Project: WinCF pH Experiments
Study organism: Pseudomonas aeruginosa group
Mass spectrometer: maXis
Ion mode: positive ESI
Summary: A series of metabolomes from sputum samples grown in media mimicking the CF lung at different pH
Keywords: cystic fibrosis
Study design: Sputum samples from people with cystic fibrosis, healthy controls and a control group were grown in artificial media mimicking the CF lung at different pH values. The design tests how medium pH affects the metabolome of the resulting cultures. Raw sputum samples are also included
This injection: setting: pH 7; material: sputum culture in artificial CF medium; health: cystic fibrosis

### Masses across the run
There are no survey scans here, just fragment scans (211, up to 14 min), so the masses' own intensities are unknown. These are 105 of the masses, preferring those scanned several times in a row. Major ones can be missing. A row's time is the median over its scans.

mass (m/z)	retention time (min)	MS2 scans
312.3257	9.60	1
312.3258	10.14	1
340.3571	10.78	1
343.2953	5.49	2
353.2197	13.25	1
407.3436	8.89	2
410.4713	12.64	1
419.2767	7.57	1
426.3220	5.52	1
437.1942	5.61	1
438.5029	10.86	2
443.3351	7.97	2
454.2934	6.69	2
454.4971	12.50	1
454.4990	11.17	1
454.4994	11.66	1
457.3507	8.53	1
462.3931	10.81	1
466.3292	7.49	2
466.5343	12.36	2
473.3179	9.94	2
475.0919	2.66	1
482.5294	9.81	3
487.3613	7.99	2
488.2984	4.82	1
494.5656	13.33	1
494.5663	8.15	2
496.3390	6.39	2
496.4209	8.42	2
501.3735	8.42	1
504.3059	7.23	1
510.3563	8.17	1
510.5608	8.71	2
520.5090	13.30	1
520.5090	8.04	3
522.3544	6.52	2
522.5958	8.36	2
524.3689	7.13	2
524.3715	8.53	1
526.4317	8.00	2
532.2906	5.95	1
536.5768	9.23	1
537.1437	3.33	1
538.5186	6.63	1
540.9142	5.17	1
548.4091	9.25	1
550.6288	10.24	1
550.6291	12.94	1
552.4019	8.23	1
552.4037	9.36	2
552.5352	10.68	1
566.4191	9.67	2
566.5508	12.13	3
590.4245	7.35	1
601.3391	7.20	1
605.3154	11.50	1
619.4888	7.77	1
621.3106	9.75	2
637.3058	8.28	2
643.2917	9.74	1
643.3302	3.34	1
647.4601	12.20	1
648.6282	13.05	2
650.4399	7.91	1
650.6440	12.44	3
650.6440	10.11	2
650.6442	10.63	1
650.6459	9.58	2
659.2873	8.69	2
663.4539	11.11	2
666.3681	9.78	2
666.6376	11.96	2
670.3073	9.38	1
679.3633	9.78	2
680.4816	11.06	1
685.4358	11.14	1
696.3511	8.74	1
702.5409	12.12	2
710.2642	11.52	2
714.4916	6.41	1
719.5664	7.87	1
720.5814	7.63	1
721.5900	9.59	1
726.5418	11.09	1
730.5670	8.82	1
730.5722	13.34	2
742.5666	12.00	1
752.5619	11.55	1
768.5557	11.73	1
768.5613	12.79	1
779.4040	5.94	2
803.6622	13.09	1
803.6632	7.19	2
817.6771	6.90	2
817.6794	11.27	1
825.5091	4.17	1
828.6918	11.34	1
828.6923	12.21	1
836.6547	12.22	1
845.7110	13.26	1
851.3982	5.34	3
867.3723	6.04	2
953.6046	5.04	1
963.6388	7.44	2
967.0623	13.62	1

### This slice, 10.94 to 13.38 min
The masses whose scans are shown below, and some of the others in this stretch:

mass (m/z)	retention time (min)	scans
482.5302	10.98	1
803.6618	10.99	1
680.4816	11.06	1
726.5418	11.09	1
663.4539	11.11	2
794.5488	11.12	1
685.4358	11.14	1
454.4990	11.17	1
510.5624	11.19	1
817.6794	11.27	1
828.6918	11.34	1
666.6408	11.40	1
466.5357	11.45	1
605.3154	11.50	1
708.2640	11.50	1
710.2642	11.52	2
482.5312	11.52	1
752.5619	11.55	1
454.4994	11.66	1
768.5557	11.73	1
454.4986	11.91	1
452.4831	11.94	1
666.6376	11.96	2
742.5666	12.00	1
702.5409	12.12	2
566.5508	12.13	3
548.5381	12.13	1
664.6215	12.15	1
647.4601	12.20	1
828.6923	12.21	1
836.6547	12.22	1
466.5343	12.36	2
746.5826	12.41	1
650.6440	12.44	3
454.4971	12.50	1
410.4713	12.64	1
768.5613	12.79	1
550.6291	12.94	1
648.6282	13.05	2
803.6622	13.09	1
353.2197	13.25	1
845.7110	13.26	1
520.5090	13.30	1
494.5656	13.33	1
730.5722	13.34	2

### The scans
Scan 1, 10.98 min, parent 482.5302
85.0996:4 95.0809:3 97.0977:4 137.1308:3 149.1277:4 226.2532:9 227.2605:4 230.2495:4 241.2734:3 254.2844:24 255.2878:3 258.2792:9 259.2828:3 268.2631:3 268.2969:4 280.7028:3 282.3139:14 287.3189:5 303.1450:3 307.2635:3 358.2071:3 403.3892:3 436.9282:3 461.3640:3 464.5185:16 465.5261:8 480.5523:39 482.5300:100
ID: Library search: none. No formula scored well. Losses from the precursor: H2O to 464.5185. Low-mass fragments fit 149.1277 C6H17N2O2+.

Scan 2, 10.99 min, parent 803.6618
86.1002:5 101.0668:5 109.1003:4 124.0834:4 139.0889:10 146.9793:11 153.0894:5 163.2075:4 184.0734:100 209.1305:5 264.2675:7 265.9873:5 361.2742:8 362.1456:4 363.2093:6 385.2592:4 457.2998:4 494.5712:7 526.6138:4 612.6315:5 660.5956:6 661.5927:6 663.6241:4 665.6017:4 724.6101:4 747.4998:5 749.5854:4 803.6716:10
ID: Best ion formula, uncertain: C45H92N2O7P+.
Fragment ions: 109.1003: C8H13+; 209.1305: C9H22O3P+; 264.2675: C18H34N+; 663.6241: C43H83O4+; 665.6017: C42H82O3P+; 803.6716: C45H92N2O7P+ (precursor)

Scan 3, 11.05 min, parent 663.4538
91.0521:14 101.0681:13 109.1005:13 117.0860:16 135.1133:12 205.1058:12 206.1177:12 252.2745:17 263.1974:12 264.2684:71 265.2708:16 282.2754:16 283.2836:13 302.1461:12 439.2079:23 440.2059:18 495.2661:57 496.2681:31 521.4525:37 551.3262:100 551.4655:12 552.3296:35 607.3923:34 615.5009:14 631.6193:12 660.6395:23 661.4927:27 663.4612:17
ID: [M+H]+ of C42H63O4P; best candidate, uncertain: Tris(2,4-di-tert-butylphenyl)phosphate, CC(C)(C)c1ccc(OP(=O)(Oc2ccc(C(C)(C)C)cc2C(C)(C)C)Oc2ccc(C(C)(C)C)cc2C(C)(C)C)c(C(C)(C)C)c1. Some main peaks are unassigned, so the spectrum may be mixed.

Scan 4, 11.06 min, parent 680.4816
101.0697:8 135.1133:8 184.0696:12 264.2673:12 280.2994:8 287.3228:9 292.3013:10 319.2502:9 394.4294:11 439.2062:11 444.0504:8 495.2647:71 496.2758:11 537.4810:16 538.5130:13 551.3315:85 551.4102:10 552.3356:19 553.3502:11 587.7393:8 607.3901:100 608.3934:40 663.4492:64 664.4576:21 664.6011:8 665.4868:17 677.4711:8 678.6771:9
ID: Elutes with scan 3, and together they fit one molecule, C42H63O4P, as [M+H]+ there and [M+NH4]+ here. [M+NH4]+ of C42H63O4P, probably Tris(2,4-di-tert-butylphenyl)phosphate, CC(C)(C)c1ccc(OP(=O)(Oc2ccc(C(C)(C)C)cc2C(C)(C)C)Oc2ccc(C(C)(C)C)cc2C(C)(C)C)c(C(C)(C)C)c1. Estimated probability 0.76. Class: Organic phosphoric acids and derivatives.
Fragment ions: 264.2673: C18H34N+; 280.2994: C19H38N+; 292.3013: C20H38N+; 495.2647: C30H40O4P+; 496.2758: C30H41O4P+•; 551.3315: C34H48O4P+; 607.3901: C38H56O4P+ loss of C4H11N; 663.4492: C42H64O4P+ loss of NH3; 664.4576: C42H65O4P+•
Chance of each structure for C42H63O4P [M+NH4]+: Tris(2,4-di-tert-butylphenyl)phosphate, CC(C)(C)c1ccc(OP(=O)(Oc2ccc(C(C)(C)C)cc2C(C)(C)C)Oc2ccc(C(C)(C)C)cc2C(C)(C)C)c(C(C)(C)C)c1: 0.76; something else: 0.24

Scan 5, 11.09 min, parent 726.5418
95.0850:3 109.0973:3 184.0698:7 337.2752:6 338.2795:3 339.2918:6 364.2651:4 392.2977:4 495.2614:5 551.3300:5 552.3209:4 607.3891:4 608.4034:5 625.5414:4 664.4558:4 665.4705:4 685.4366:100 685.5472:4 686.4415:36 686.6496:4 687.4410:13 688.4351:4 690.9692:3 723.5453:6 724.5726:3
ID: Best ion formula, uncertain: C41H77NO7P+. Some main peaks are unassigned, so the spectrum may be mixed.

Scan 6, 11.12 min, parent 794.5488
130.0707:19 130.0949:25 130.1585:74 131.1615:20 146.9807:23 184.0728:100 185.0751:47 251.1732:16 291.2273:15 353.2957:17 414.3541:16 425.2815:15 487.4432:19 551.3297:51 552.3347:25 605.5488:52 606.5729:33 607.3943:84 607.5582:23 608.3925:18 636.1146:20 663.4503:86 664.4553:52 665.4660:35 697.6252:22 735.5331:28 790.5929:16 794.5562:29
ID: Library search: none. No formula scored well. Low-mass fragments fit 130.1585 C8H20N+.

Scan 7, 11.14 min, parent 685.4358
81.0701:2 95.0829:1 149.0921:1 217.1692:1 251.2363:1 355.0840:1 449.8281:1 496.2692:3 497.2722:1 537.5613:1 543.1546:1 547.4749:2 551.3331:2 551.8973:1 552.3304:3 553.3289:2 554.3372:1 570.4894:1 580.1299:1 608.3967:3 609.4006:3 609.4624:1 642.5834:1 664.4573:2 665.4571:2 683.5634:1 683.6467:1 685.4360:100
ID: Elutes with scan 3, and together they fit one molecule, C42H63O4P, as [M+H]+ there and [M+Na]+ here. That would make the ion C42H63NaO4P+.

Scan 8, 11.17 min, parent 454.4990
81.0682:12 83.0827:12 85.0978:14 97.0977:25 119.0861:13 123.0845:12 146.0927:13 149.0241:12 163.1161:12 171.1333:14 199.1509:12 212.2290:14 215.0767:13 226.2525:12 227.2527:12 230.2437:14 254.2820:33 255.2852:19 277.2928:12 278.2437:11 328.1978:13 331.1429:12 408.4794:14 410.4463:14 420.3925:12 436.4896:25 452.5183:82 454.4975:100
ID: Composition C30H64NO+; not identified further. This scan alone may not settle the call. Some main peaks are unassigned, so the spectrum may be mixed.

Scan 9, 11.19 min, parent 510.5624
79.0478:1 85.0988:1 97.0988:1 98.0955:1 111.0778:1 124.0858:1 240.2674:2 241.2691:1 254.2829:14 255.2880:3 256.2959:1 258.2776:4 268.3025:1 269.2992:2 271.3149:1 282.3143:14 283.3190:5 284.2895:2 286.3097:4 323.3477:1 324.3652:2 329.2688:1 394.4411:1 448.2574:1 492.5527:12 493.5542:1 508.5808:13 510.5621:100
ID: Likely formula C34H71NO ([M+H]+, ion C34H72NO+). Estimated probability 0.89.
Fragment ions: 98.0955: C6H12N+; 240.2674: C16H34N+; 254.2829: C17H36N+; 258.2776: C16H36NO+; 282.3143: C19H40N+; 286.3097: C18H40NO+; 394.4411: C27H56N+; 492.5527: C34H70N+ loss of H2O; 510.5621: C34H72NO+ (precursor)
Chance of each structure for C34H71NO [M+H]+: CCCCCCCCCCCCCCCCCC[NH+]([O-])CCCCCCCCCCCCCCCC (in silico): 0.19; N-ethyl-N-hexadecylhexadecan-1-amine oxide, CCCCCCCCCCCCCCCC[N+]([O-])(CC)CCCCCCCCCCCCCCCC: 0.07; something else: 0.74

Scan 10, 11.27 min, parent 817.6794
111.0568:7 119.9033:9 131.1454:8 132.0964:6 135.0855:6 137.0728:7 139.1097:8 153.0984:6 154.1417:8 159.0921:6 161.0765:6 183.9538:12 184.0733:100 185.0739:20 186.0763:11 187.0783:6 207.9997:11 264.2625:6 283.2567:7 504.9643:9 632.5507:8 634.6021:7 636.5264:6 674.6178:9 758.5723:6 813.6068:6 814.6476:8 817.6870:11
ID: Likely the lipid PC O-38:2 (C46H90NO7P, [M+NH4]+). Estimated probability 0.75.
Fragment ions: 207.9997: C5H7NO6P+; 674.6178: C40H85NO4P+; 817.6870: C46H94N2O7P+ (precursor)

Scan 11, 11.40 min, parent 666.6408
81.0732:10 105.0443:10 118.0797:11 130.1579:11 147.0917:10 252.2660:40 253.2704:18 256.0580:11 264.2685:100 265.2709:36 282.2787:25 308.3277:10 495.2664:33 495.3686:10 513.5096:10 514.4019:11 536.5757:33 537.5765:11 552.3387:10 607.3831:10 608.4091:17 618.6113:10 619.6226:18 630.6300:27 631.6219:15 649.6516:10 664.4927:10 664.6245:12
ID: Likely the lipid Cer 42:1;O3 (C42H83NO4, [M+H]+).

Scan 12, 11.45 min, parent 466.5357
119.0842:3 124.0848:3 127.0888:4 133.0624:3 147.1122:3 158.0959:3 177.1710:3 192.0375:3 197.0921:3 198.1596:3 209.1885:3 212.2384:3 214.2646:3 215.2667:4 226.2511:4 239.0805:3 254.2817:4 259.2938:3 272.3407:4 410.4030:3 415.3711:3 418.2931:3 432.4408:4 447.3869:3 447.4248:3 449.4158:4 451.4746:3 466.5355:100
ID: Best ion formula, uncertain: C32H68N+. This scan alone may not settle the call.

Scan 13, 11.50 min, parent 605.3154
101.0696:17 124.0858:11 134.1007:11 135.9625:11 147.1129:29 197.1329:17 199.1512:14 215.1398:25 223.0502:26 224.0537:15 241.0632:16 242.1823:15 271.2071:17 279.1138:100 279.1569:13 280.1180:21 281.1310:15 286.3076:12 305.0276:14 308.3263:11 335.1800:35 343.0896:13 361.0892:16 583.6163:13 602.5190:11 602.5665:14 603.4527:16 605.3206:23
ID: [M+H]+ of C33H50O6P2; best candidate, uncertain: Bis (2,4-di-tert-butylphenyl) pentaerythritol diphosphite, CC(C)(C)c1ccc(OP2OCC3(CO2)COP(Oc2ccc(C(C)(C)C)cc2C(C)(C)C)OC3)c(C(C)(C)C)c1.

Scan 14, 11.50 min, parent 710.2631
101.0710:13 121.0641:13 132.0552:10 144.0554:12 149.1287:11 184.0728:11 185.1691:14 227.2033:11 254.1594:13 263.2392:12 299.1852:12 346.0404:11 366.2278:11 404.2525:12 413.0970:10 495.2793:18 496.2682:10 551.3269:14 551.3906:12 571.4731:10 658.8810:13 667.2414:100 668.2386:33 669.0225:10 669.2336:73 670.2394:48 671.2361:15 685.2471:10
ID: Level 4: C35H43BrF2N7O2+.
Fragment ions: 101.0710: C4H9N2O+; 132.0552: C7H6N3+; 144.0554: C8H6N3+; 149.1287: C6H17N2O2+; 185.1691: C12H22F+; 254.1594: C11H20N5O2+; 263.2392: C15H32FO2+; 299.1852: C17H23N4O+; 496.2682: C30H34N5O2+; 668.2386: C34H41BrF2N5O2+ loss of CH2N2; 669.2336: C33H40BrF2N6O2+ loss of C2H3N; 670.2394: C33H41BrF2N6O2+•

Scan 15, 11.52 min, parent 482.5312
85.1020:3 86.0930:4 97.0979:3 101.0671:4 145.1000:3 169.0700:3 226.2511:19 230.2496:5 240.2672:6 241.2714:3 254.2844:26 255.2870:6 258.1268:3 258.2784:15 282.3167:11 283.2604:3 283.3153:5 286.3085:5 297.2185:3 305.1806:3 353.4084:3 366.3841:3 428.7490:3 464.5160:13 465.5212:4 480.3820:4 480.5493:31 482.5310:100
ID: Likely formula C32H67NO ([M+H]+, ion C32H68NO+). Estimated probability 0.81.
Fragment ions: 85.1020: C6H13+; 226.2511: C15H32N+; 240.2672: C16H34N+; 254.2844: C17H36N+; 258.2784: C16H36NO+; 282.3167: C19H40N+; 286.3085: C18H40NO+; 464.5160: C32H66N+ loss of H2O; 482.5310: C32H68NO+ (precursor)
Chance of each structure for C32H67NO [M+H]+: N-hexadecylhexadecan-1-amine oxide, CCCCCCCCCCCCCCCC[NH+]([O-])CCCCCCCCCCCCCCCC: 0.26; CCCCCCCCCCCCCCCCCC[NH+]([O-])CCCCCCCCCCCCCC (in silico): 0.05; something else: 0.69

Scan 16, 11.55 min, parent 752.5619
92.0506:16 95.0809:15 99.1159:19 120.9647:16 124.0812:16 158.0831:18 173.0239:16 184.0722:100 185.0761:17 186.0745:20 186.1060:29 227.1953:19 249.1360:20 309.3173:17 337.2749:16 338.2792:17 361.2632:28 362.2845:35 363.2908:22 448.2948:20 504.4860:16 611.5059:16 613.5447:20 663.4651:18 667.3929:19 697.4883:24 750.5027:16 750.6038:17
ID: Best ion formula, uncertain: C43H79NO7P+. This scan alone may not settle the call.

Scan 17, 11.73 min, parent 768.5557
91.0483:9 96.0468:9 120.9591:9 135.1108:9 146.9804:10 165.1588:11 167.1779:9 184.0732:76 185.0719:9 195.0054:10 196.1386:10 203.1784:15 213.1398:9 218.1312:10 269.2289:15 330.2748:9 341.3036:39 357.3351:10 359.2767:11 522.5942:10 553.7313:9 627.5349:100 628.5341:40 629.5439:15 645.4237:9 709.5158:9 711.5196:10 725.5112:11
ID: Composition C43H79NO8P+; not identified further. Estimated probability 0.98.
Fragment ions: 195.0054: C5H8O6P+; 203.1784: C15H23+; 341.3036: C21H41O3+; 357.3351: C22H45O3+; 359.2767: C20H39O5+; 627.5349: C41H71O4+; 709.5158: C41H74O7P+ loss of C2H5NO; 711.5196: C40H74NO7P+•; 725.5112: C41H74O8P+ loss of C2H5N

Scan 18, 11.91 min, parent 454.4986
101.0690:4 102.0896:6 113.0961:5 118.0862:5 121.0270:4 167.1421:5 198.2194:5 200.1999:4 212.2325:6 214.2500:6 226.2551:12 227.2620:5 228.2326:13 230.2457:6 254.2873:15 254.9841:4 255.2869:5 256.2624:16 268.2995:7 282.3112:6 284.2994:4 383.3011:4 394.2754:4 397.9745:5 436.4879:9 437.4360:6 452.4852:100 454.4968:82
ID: Best ion formula, uncertain: C30H64NO+. This scan alone may not settle the call.

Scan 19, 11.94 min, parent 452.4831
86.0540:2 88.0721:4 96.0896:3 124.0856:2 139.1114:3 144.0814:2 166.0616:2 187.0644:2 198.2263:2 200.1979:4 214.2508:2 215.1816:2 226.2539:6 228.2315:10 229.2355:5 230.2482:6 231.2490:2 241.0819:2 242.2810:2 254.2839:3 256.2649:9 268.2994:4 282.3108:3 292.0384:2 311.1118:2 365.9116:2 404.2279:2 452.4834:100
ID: Best ion formula, uncertain: C30H62NO+.

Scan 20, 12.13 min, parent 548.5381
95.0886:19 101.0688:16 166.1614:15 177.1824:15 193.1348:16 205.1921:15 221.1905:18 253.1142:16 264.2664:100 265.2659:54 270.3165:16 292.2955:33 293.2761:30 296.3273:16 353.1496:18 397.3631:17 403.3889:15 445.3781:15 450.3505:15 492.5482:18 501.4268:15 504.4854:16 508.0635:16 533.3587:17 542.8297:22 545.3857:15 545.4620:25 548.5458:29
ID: Level 3: Cer 18:1;O2/18:0 | C36H71NO3 | [M+H-H2O]+.
Fragment ions: 221.1905: C15H25O+; 270.3165: C18H40N+; 492.5482: C34H70N+ loss of C2O2; 548.5458: C36H70NO2+ (precursor)

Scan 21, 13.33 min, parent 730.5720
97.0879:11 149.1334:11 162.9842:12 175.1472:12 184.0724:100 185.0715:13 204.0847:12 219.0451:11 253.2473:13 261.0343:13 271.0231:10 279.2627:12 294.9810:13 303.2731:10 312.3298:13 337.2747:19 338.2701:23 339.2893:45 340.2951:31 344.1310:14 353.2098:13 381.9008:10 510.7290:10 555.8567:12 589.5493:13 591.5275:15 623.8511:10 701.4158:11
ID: Best ion formula, uncertain: C41H81NO7P+. Estimated probability 0.60.
Fragment ions: 175.1472: C13H19+; 337.2747: C21H37O3+; 338.2701: C20H36NO3+; 339.2893: C21H39O3+

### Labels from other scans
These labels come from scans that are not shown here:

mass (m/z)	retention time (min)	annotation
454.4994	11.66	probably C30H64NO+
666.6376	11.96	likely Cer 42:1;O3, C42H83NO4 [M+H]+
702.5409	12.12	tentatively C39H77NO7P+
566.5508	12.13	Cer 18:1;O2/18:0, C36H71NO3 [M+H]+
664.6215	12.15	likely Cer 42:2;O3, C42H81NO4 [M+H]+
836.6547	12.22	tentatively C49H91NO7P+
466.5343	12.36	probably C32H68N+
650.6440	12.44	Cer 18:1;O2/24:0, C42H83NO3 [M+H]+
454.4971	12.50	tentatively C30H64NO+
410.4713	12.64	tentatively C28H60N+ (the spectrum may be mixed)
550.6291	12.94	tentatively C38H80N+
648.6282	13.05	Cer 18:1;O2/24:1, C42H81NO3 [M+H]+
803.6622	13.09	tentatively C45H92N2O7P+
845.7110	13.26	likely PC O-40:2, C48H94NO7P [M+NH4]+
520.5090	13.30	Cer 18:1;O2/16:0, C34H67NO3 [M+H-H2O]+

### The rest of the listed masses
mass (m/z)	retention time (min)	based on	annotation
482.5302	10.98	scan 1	unknown
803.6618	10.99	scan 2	tentatively C45H92N2O7P+
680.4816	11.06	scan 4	likely Tris(2,4-di-tert-butylphenyl)phosphate, C42H63O4P [M+NH4]+, usually a lab contaminant
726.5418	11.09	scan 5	tentatively C41H77NO7P+ (the spectrum may be mixed)
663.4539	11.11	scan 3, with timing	probably [M+H]+ of the molecule that gives 680.4816 (likely Tris(2,4-di-tert-butylphenyl)phosphate), usually a lab contaminant
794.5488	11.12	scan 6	unknown
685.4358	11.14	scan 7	tentatively C42H63NaO4P+
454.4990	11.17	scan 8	probably C30H64NO+ (the spectrum may be mixed)
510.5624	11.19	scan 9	probably C34H71NO [M+H]+
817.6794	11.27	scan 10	likely PC O-38:2, C46H90NO7P [M+NH4]+
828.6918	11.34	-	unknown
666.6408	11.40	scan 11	likely Cer 42:1;O3, C42H83NO4 [M+H]+
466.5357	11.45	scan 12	tentatively C32H68N+
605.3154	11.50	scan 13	tentatively Bis (2,4-di-tert-butylphenyl) pentaerythritol diphosphite, C33H50O6P2 [M+H]+, usually a lab contaminant
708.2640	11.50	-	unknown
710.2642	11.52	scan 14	C35H43BrF2N7O2+
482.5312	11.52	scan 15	probably C32H67NO [M+H]+
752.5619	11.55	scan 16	tentatively C43H79NO7P+
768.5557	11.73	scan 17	C43H79NO8P+
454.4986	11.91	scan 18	tentatively C30H64NO+
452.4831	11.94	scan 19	tentatively C30H62NO+
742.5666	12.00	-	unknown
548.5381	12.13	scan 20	Cer 18:1;O2/18:0, C36H71NO3 [M+H-H2O]+
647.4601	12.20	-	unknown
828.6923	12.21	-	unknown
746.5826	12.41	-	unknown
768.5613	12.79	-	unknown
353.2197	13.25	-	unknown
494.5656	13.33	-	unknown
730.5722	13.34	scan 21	tentatively C41H81NO7P+

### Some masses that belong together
- At 11.06 min, 2 masses probably come from one molecule, likely Tris(2,4-di-tert-butylphenyl)phosphate (C42H63O4P), usually a lab contaminant: 680.4816 [M+NH4]+ and 663.4539 [M+H]+.